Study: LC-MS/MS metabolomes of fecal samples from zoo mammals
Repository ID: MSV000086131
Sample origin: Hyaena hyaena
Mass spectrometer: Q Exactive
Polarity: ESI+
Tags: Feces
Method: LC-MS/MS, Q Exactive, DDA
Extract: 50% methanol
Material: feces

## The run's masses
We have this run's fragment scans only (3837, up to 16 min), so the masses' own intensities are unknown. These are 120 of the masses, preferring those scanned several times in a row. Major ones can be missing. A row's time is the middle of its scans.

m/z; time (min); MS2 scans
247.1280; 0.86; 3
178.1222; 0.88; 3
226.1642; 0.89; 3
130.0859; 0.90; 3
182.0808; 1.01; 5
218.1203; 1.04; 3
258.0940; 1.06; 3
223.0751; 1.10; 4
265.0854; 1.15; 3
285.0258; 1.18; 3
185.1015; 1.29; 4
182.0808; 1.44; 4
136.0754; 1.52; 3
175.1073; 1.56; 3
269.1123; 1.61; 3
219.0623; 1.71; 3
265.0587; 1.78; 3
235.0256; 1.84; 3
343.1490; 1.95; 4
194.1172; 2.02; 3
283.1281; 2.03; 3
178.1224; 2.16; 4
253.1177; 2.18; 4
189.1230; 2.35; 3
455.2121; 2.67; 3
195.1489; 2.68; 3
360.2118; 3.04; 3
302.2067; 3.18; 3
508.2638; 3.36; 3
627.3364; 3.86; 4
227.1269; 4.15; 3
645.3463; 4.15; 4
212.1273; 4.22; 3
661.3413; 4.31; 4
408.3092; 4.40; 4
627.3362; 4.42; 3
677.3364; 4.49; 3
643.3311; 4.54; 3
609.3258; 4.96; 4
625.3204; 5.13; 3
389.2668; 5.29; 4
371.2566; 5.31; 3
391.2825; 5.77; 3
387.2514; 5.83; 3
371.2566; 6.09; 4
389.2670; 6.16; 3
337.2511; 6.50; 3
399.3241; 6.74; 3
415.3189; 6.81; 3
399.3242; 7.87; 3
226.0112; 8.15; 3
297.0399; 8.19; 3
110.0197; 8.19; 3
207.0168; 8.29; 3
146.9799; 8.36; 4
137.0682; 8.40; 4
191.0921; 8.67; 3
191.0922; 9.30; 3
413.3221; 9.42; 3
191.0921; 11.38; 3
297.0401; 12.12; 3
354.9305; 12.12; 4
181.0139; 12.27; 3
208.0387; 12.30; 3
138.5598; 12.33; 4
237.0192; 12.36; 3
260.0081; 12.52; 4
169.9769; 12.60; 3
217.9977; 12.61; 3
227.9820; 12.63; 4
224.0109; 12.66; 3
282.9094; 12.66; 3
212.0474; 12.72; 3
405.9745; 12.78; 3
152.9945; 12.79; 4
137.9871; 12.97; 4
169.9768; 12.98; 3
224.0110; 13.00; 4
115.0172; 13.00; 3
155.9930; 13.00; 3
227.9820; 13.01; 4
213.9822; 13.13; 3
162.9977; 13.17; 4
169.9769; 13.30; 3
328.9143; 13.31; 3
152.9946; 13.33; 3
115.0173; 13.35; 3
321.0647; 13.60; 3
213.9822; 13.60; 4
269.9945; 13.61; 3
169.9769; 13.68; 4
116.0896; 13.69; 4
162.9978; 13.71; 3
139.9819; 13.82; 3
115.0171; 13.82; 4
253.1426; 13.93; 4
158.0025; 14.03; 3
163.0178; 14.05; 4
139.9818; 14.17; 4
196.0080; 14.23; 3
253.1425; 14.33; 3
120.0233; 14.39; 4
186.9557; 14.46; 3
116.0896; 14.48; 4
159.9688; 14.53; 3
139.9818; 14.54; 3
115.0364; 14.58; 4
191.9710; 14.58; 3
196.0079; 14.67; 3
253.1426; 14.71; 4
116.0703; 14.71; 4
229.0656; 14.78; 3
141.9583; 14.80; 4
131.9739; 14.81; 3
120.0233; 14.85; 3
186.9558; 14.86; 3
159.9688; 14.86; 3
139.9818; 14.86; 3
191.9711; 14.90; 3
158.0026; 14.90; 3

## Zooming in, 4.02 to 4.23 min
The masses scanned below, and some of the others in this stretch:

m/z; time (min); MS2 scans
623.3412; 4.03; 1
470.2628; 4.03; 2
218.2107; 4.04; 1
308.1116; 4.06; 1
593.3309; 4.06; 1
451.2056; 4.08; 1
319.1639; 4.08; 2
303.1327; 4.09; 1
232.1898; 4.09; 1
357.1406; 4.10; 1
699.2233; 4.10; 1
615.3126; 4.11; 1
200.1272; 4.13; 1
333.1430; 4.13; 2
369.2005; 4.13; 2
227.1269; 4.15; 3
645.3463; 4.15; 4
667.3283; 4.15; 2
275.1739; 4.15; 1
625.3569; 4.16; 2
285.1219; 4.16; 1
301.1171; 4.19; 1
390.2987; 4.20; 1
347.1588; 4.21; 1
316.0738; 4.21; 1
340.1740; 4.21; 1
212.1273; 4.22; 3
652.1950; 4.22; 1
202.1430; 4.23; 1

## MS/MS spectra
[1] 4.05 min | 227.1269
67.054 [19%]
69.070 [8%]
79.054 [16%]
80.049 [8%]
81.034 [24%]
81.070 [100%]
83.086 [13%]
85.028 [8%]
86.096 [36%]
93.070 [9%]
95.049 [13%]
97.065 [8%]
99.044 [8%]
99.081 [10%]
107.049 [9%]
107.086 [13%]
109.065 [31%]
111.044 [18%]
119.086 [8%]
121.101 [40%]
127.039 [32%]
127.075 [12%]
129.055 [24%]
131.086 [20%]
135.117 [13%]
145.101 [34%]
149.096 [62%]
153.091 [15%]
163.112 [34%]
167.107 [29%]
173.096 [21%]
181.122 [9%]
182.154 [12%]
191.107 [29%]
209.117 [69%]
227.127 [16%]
Precursor loses H2O to 209.117, C2H4O2 to 167.107, CH2O2 + H2O to 163.112, C6H10O4 to 81.070. By mass alone: 163.112 C11H15O+, 149.096 C10H13O+, 135.117 C10H15+, 129.055 C6H9O3+, 127.075 C7H11O2+, 127.039 C6H7O3+, 121.101 C9H13+, 119.086 C9H11+, 111.044 C6H7O2+, 109.065 C7H9O+, 107.086 C8H11+, 107.049 C7H7O+, 99.081 C6H11O+, 99.044 C5H7O2+, 97.065 C6H9O+, 95.049 C6H7O+, 93.070 C7H9+, 86.096 C5H12N+, 85.028 C4H5O2+, 83.086 C6H11+, 81.070 C6H9+, 81.034 C5H5O+, 80.049 C5H6N+, 79.054 C6H7+, 69.070 C5H9+, 67.054 C5H7+. Commonly read as 86.096 (leucine or isoleucine immonium), though other structures fit.

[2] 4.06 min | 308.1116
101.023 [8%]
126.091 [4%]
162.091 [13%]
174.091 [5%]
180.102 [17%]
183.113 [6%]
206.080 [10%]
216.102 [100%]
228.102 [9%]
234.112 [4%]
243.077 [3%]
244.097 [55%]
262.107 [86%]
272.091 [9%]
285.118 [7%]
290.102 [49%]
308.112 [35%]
Ion formula C15H18NO6+; adduct and structure open. Estimated probability 0.98.
Peak formulas, by exact mass: 101.023 = C4H5O3+ | 162.091 = C10H12NO+ | 174.091 = C11H12NO+ | 180.102 = C10H14NO2+ | 206.080 = C11H12NO3+ | 216.102 = C13H14NO2+ (loss of C2H4O4) | 228.102 = C14H14NO2+ (loss of CH4O4) | 244.097 = C14H14NO3+ (loss of CH2O2 + H2O) | 262.107 = C14H16NO4+ (loss of CH2O2) | 272.091 = C15H14NO4+ (loss of 2 H2O) | 290.102 = C15H16NO5+ (loss of H2O) | 308.112 = precursor

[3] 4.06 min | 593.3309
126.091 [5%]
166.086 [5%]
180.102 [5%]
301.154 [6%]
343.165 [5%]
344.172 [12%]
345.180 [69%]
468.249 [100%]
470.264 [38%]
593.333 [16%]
[M+H]+ of C33H44N4O6; best candidate, uncertain: Urobilinogen, CCC1=C(C)C(Cc2[nH]c(Cc3[nH]c(CC4NC(=O)C(C)=C4CC)c(C)c3CCC(=O)O)c(CCC(=O)O)c2C)NC1=O. Estimated probability 0.57. Class: Tetrapyrroles and derivatives.
Structure candidates for C33H44N4O6 [M+H]+, most likely first: 0.57 Urobilinogen, CCC1=C(C)C(Cc2[nH]c(Cc3[nH]c(CC4NC(=O)C(C)=C4CC)c(C)c3CCC(=O)O)c(CCC(=O)O)c2C)NC1=O | 0.04 CCC=C(C)C(Cc1[nH]c(C=C2N=C(CC3NC(=O)C(C)=C3CC)C(C)=C2CCC(=O)O)c(CCC(=O)O)c1C)NC=O | 0.04 CCC1=C(C)C(Cc2[nH]c(Cc3[nH]c(CC4NC(=O)C(CC)=C4C)c(C)c3CCC(=O)O)c(CCC(=O)O)c2C)NC1=O | 0.35 not listed
Peak formulas, by exact mass: 126.091 = C7H12NO+ | 166.086 = C9H12NO2+ | 180.102 = C10H14NO2+ | 301.154 = C17H21N2O3+ | 343.165 = C19H23N2O4+ | 345.180 = C19H25N2O4+ | 468.249 = C26H34N3O5+ | 470.264 = C26H36N3O5+ | 593.333 = precursor

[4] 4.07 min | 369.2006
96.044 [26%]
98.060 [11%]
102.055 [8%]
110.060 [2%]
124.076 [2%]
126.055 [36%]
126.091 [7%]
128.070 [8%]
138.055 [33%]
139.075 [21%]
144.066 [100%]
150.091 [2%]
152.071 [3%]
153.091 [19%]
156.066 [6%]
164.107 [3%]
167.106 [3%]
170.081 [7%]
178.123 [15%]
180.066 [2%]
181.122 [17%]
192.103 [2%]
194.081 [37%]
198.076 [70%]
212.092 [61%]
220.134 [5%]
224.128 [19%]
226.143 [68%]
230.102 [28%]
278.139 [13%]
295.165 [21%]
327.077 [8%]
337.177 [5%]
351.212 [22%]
Ion formula probably C18H29N2O6+. Estimated probability 0.70.
Peak formulas, by exact mass: 96.044 = C5H6NO+ | 98.060 = C5H8NO+ | 102.055 = C4H8NO2+ | 126.055 = C6H8NO2+ | 126.091 = C7H12NO+ | 128.070 = C6H10NO2+ | 138.055 = C7H8NO2+ | 139.075 = C8H11O2+ | 144.066 = C6H10NO3+ | 153.091 = C9H13O2+ | 156.066 = C7H10NO3+ | 170.081 = C8H12NO3+ | 178.123 = C11H16NO+ | 181.122 = C11H17O2+ | 194.081 = C10H12NO3+ | 198.076 = C9H12NO4+ | 212.092 = C10H14NO4+ | 220.134 = C13H18NO2+ | 224.128 = C12H18NO3+ | 226.143 = C12H20NO3+ | 230.102 = C10H16NO5+ | 278.139 = C15H20NO4+ (loss of C3H9NO2) | 295.165 = C15H23N2O4+ (loss of C3H6O2) | 337.177 = C17H25N2O5+ (loss of CH4O)

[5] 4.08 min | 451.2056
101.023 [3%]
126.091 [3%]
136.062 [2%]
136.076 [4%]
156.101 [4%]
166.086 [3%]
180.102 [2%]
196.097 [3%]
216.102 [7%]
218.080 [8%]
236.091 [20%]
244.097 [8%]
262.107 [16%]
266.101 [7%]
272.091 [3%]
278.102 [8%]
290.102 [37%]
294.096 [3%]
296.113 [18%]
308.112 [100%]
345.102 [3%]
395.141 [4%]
Ion formula probably C22H31N2O8+. Estimated probability 0.83.
Peak formulas, by exact mass: 136.076 = C8H10NO+ | 156.101 = C8H14NO2+ | 216.102 = C13H14NO2+ | 218.080 = C12H12NO3+ | 236.091 = C12H14NO4+ | 244.097 = C14H14NO3+ | 262.107 = C14H16NO4+ | 266.101 = C13H16NO5+ | 278.102 = C14H16NO5+ | 290.102 = C15H16NO5+ | 296.113 = C14H18NO6+ | 308.112 = C15H18NO6+

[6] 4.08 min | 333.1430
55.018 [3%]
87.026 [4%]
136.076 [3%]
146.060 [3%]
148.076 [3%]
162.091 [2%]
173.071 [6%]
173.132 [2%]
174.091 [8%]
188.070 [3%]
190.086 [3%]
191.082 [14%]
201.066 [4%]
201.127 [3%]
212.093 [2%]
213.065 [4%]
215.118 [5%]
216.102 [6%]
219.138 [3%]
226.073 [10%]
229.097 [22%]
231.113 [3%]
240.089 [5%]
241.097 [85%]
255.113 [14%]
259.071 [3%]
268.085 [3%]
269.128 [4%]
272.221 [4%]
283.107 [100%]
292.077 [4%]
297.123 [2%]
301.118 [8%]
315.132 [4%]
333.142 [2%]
Ion C17H21N2O5+, likely [M+H]+ of C17H20N2O5; structure open. Estimated probability 0.91.
Peak formulas, by exact mass: 173.071 = C10H9N2O+ | 174.091 = C11H12NO+ | 191.082 = C10H11N2O2+ | 201.066 = C11H9N2O2+ | 213.065 = C12H9N2O2+ | 215.118 = C13H15N2O+ | 216.102 = C13H14NO2+ | 229.097 = C13H13N2O2+ | 241.097 = C14H13N2O2+ (loss of C3H8O3) | 255.113 = C15H15N2O2+ (loss of C2H6O3) | 283.107 = C16H15N2O3+ | 301.118 = C16H17N2O4+ (loss of CH4O) | 333.142 = precursor

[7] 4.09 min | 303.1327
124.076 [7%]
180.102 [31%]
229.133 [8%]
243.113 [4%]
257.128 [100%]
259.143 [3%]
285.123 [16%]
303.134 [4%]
Ion C16H19N2O4+, likely [M+H]+ of C16H18N2O4; structure open. Estimated probability 0.93.
Structure candidates for C16H18N2O4 [M+H]+, most likely first: 0.17 C=CC1=C(C)C(=CC2=C(C)C(CCC(=O)O)C(=O)N2)NC1=O | 0.83 not listed
Peak formulas, by exact mass: 124.076 = C7H10NO+ | 180.102 = C10H14NO2+ | 229.133 = C14H17N2O+ (loss of C2H2O3) | 243.113 = C14H15N2O2+ (loss of C2H4O2) | 257.128 = C15H17N2O2+ (loss of CH2O2) | 285.123 = C16H17N2O3+ (loss of H2O) | 303.134 = precursor

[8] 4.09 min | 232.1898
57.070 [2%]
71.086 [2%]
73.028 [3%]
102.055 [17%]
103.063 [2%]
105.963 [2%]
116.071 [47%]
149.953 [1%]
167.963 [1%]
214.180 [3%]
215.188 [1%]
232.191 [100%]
Ion C12H26NO3+, likely [M+H]+ of C12H25NO3; structure open. Estimated probability 0.88.
Peak formulas, by exact mass: 57.070 = C4H9+ | 71.086 = C5H11+ | 73.028 = C3H5O2+ | 102.055 = C4H8NO2+ | 116.071 = C5H10NO2+ | 214.180 = C12H24NO2+ (loss of H2O) | 232.191 = precursor

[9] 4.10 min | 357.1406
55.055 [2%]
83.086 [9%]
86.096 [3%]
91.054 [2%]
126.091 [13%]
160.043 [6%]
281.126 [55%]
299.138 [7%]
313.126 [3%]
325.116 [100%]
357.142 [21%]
Ion C17H22N2NaO5+, likely [M+Na]+ of C17H22N2O5; structure open. Estimated probability 0.77.
Peak formulas, by exact mass: 83.086 = C6H11+ | 126.091 = C7H12NO+ | 281.126 = C15H18N2NaO2+ (loss of C2H4O3) | 299.138 = C15H20N2NaO3+ (loss of C2H2O2) | 325.116 = C16H18N2NaO4+ (loss of CH4O) | 357.142 = precursor

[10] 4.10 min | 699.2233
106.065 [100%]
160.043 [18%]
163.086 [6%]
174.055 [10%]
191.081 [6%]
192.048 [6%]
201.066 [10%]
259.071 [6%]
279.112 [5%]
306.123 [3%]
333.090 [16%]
Ion formula C32H39N6O8S2+; adduct and structure open. Estimated probability 0.99. Class: Peptidomimetics.
Peak formulas, by exact mass: 106.065 = C7H8N+ | 160.043 = C6H10NO2S+ | 163.086 = C9H11N2O+ | 174.055 = C10H8NO2+ | 191.081 = C10H11N2O2+ | 192.048 = C10H10NOS+

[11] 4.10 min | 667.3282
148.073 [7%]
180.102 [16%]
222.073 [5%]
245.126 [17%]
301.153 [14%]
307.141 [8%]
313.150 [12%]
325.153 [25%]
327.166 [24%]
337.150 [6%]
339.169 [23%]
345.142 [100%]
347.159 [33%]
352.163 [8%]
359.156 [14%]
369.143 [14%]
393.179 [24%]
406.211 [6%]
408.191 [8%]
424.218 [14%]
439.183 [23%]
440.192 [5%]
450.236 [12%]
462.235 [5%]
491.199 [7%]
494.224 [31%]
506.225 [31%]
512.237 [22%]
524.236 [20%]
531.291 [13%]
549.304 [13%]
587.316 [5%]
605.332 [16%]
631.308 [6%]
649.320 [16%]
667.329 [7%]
Ion C33H48N4NaO9+, likely [M+Na]+ of C33H48N4O9; structure open. Estimated probability 0.74.
Peak formulas, by exact mass: 148.073 = C7H11NNaO+ | 180.102 = C10H14NO2+ | 222.073 = C9H13NNaO4+ | 245.126 = C12H18N2NaO2+ | 301.153 = C15H22N2NaO3+ | 325.153 = C17H22N2NaO3+ | 327.166 = C14H23N4O5+ | 345.142 = C16H22N2NaO5+ | 347.159 = C16H24N2NaO5+ | 352.163 = C18H23N3NaO3+ | 359.156 = C14H23N4O7+ | 369.143 = C18H22N2NaO5+ | 393.179 = C21H26N2NaO4+ | 408.191 = C23H26N3O4+ | 424.218 = C19H33N2NaO7+• | 440.192 = C21H30NO9+ | 450.236 = C24H33N3NaO4+ | 462.235 = C25H33N3NaO4+ | 491.199 = C22H32N2NaO9+ | 494.224 = C25H33N3NaO6+ | 506.225 = C26H33N3NaO6+ | 524.236 = C26H35N3NaO7+ | 605.332 = C32H46N4NaO6+ (loss of CH2O3) | 649.320 = C33H46N4NaO8+ (loss of H2O) | 667.329 = precursor

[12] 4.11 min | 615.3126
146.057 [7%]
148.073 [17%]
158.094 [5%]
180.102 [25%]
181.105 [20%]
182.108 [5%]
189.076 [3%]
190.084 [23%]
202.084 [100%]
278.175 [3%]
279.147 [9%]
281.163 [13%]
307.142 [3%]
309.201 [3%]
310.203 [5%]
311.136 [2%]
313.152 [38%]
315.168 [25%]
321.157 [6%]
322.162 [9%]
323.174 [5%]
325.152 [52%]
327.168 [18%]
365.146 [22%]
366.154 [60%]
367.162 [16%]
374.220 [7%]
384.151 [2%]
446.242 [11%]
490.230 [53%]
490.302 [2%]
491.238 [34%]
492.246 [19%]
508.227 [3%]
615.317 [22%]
Appears at about the same time as scan 3, and together they fit one molecule, C33H44N4O6, as [M+H]+ there and [M+Na]+ here. [M+Na]+ of C33H44N4O6; best candidate, uncertain: Urobilinogen, CCC1=C(C)C(Cc2[nH]c(Cc3[nH]c(CC4NC(=O)C(C)=C4CC)c(C)c3CCC(=O)O)c(CCC(=O)O)c2C)NC1=O. Estimated probability 0.62. Class: Tetrapyrroles and derivatives.
Structure candidates for C33H44N4O6 [M+Na]+, most likely first: 0.62 Urobilinogen, CCC1=C(C)C(Cc2[nH]c(Cc3[nH]c(CC4NC(=O)C(C)=C4CC)c(C)c3CCC(=O)O)c(CCC(=O)O)c2C)NC1=O | 0.04 CCC1=C(C)C(Cc2[nH]c(Cc3[nH]c(CC4NC(=O)C(CC)=C4C)c(C)c3CCC(=O)O)c(CCC(=O)O)c2C)NC1=O | 0.34 not listed
Peak formulas, by exact mass: 146.057 = C7H9NNaO+ | 148.073 = C7H11NNaO+ | 158.094 = C9H13NNa+ | 180.102 = C10H14NO2+ | 181.105 = C6H14N4NaO+ | 190.084 = C9H13NNaO2+ | 202.084 = C10H13NNaO2+ | 279.147 = C16H20N2NaO+ | 281.163 = C16H22N2NaO+ | 315.168 = C16H24N2NaO3+ | 321.157 = C18H22N2NaO2+ | 322.162 = C15H25NNaO5+ | 323.174 = C18H24N2NaO2+ | 325.152 = C17H22N2NaO3+ | 327.168 = C17H24N2NaO3+ | 374.220 = C22H29N3NaO+ | 446.242 = C25H33N3NaO3+ | 490.230 = C26H33N3NaO5+ | 491.238 = C26H34N3NaO5+• | 492.246 = C26H35N3NaO5+ | 615.317 = precursor

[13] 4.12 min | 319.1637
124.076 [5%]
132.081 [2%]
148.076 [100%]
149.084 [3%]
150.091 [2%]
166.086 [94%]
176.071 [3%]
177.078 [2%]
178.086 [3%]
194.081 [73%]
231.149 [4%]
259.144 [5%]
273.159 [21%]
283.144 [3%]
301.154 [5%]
Ion C17H23N2O4+, likely [M+H]+ of C17H22N2O4; structure open. Estimated probability 0.95.
Peak formulas, by exact mass: 124.076 = C7H10NO+ | 148.076 = C9H10NO+ | 166.086 = C9H12NO2+ | 194.081 = C10H12NO3+ | 231.149 = C14H19N2O+ (loss of C3H4O3) | 259.144 = C15H19N2O2+ (loss of C2H4O2) | 273.159 = C16H21N2O2+ (loss of CH2O2) | 301.154 = C17H21N2O3+ (loss of H2O)

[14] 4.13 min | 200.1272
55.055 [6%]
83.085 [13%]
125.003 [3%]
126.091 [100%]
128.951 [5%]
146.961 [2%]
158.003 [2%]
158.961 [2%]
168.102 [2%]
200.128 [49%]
Ion C10H18NO3+, likely [M+H]+ of C10H17NO3; structure open. Estimated probability 0.84.
Peak formulas, by exact mass: 55.055 = C4H7+ | 83.085 = C6H11+ | 126.091 = C7H12NO+ (loss of C3H6O2) | 200.128 = precursor

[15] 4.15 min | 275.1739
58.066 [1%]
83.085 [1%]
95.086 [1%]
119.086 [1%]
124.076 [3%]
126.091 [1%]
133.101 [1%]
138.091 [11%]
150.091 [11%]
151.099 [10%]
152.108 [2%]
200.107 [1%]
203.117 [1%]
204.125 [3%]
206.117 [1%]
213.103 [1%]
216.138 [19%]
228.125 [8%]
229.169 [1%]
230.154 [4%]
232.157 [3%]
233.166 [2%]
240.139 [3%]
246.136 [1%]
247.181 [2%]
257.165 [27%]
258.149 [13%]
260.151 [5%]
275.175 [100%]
Ion formula C16H23N2O2+; adduct and structure open. Estimated probability 0.93.
Peak formulas, by exact mass: 83.085 = C6H11+ | 95.086 = C7H11+ | 124.076 = C7H10NO+ | 126.091 = C7H12NO+ | 138.091 = C8H12NO+ | 150.091 = C9H12NO+ | 151.099 = C9H13NO+• | 152.108 = C9H14NO+ | 203.117 = C12H15N2O+ (loss of C4H8O) | 216.138 = C14H18NO+ (loss of C2H5NO) | 228.125 = C14H16N2O+• | 230.154 = C15H20NO+ (loss of CH3NO) | 232.157 = C14H20N2O+• | 233.166 = C14H21N2O+ (loss of C2H2O) | 240.139 = C16H18NO+ (loss of H2O + NH3) | 247.181 = C15H23N2O+ (loss of CO) | 257.165 = C16H21N2O+ (loss of H2O) | 258.149 = C16H20NO2+ (loss of NH3) | 260.151 = C15H20N2O2+• | 275.175 = precursor

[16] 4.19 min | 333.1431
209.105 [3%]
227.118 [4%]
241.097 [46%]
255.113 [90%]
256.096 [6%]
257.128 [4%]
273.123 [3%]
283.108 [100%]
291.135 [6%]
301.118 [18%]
Ion C17H21N2O5+, likely [M+H]+ of C17H20N2O5; structure open. Estimated probability 0.95.
Peak formulas, by exact mass: 241.097 = C14H13N2O2+ (loss of C3H8O3) | 255.113 = C15H15N2O2+ (loss of C2H6O3) | 283.108 = C16H15N2O3+ | 301.118 = C16H17N2O4+ (loss of CH4O)

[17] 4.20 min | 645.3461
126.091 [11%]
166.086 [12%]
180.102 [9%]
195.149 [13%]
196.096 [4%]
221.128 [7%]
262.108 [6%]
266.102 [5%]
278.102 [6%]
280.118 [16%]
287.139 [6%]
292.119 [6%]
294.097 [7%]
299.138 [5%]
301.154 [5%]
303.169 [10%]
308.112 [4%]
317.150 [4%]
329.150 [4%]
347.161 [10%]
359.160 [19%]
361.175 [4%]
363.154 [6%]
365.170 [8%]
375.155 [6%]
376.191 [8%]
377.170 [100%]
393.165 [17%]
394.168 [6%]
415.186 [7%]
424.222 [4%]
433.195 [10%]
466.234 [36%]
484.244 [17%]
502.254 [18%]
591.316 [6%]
Comes out with scan 11, and the two masses fit one molecule, C33H48N4O9, as [M+Na]+ there and [M+H]+ here. That would make the ion C33H49N4O9+.
Peak formulas, by exact mass: 126.091 = C7H12NO+ | 166.086 = C9H12NO2+ | 180.102 = C10H14NO2+ | 195.149 = C11H19N2O+ | 221.128 = C12H17N2O2+ | 262.108 = C14H16NO4+ | 266.102 = C13H16NO5+ | 278.102 = C14H16NO5+ | 280.118 = C14H18NO5+ | 287.139 = C16H19N2O3+ | 292.119 = C15H18NO5+ | 294.097 = C14H16NO6+ | 299.138 = C17H19N2O3+ | 301.154 = C17H21N2O3+ | 308.112 = C15H18NO6+ | 347.161 = C18H23N2O5+ | 359.160 = C19H23N2O5+ | 361.175 = C19H25N2O5+ | 363.154 = C18H23N2O6+ | 365.170 = C18H25N2O6+ | 375.155 = C19H23N2O6+ | 376.191 = C24H26NO3+ | 377.170 = C19H25N2O6+ | 393.165 = C19H25N2O7+ | 415.186 = C22H27N2O6+ | 424.222 = C24H30N3O4+ | 466.234 = C26H32N3O5+ | 484.244 = C26H34N3O6+ | 502.254 = C26H36N3O7+

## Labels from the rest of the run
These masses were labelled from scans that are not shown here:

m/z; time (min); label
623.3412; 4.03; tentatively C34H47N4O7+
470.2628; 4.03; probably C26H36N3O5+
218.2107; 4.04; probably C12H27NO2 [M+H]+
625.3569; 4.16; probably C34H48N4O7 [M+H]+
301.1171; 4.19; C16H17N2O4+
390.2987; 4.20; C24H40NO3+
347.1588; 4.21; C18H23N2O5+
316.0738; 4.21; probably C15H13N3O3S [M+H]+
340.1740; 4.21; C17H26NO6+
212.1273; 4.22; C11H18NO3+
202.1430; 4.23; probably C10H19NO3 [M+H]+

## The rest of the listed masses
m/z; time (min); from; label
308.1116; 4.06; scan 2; C15H18NO6+
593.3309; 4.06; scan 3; tentatively Urobilinogen, C33H44N4O6 [M+H]+
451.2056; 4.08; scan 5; tentatively C22H31N2O8+
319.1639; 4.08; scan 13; probably C17H22N2O4 [M+H]+
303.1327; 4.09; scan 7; probably C16H18N2O4 [M+H]+
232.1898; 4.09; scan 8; probably C12H25NO3 [M+H]+
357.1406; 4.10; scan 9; probably C17H22N2O5 [M+Na]+
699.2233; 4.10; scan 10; C32H39N6O8S2+
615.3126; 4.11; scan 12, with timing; probably [M+Na]+ of the molecule that gives 593.3309 (tentatively Urobilinogen)
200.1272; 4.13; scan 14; probably C10H17NO3 [M+H]+
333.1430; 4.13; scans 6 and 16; probably C17H20N2O5 [M+H]+
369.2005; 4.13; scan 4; tentatively C18H29N2O6+
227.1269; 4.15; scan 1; unlabelled
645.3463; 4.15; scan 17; probably C33H48N4O9 [M+H]+
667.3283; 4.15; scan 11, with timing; probably [M+Na]+ of the molecule that gives 645.3463 (C33H48N4O9)
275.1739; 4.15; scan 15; C16H23N2O2+
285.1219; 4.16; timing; probably [M+H-H2O]+ of the molecule that gives 303.1327 (C16H18N2O4)
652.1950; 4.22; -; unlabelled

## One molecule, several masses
- At 4.06 min, 2 masses probably come from one molecule, tentatively Urobilinogen (C33H44N4O6): 593.3309 [M+H]+ and 615.3126 [M+Na]+.
- At 4.09 min, 2 masses probably come from one molecule, C16H18N2O4: 303.1327 [M+H]+ and 285.1219 [M+H-H2O]+.
- At 4.15 min, 2 masses probably come from one molecule, C33H48N4O9: 645.3463 [M+H]+ and 667.3283 [M+Na]+.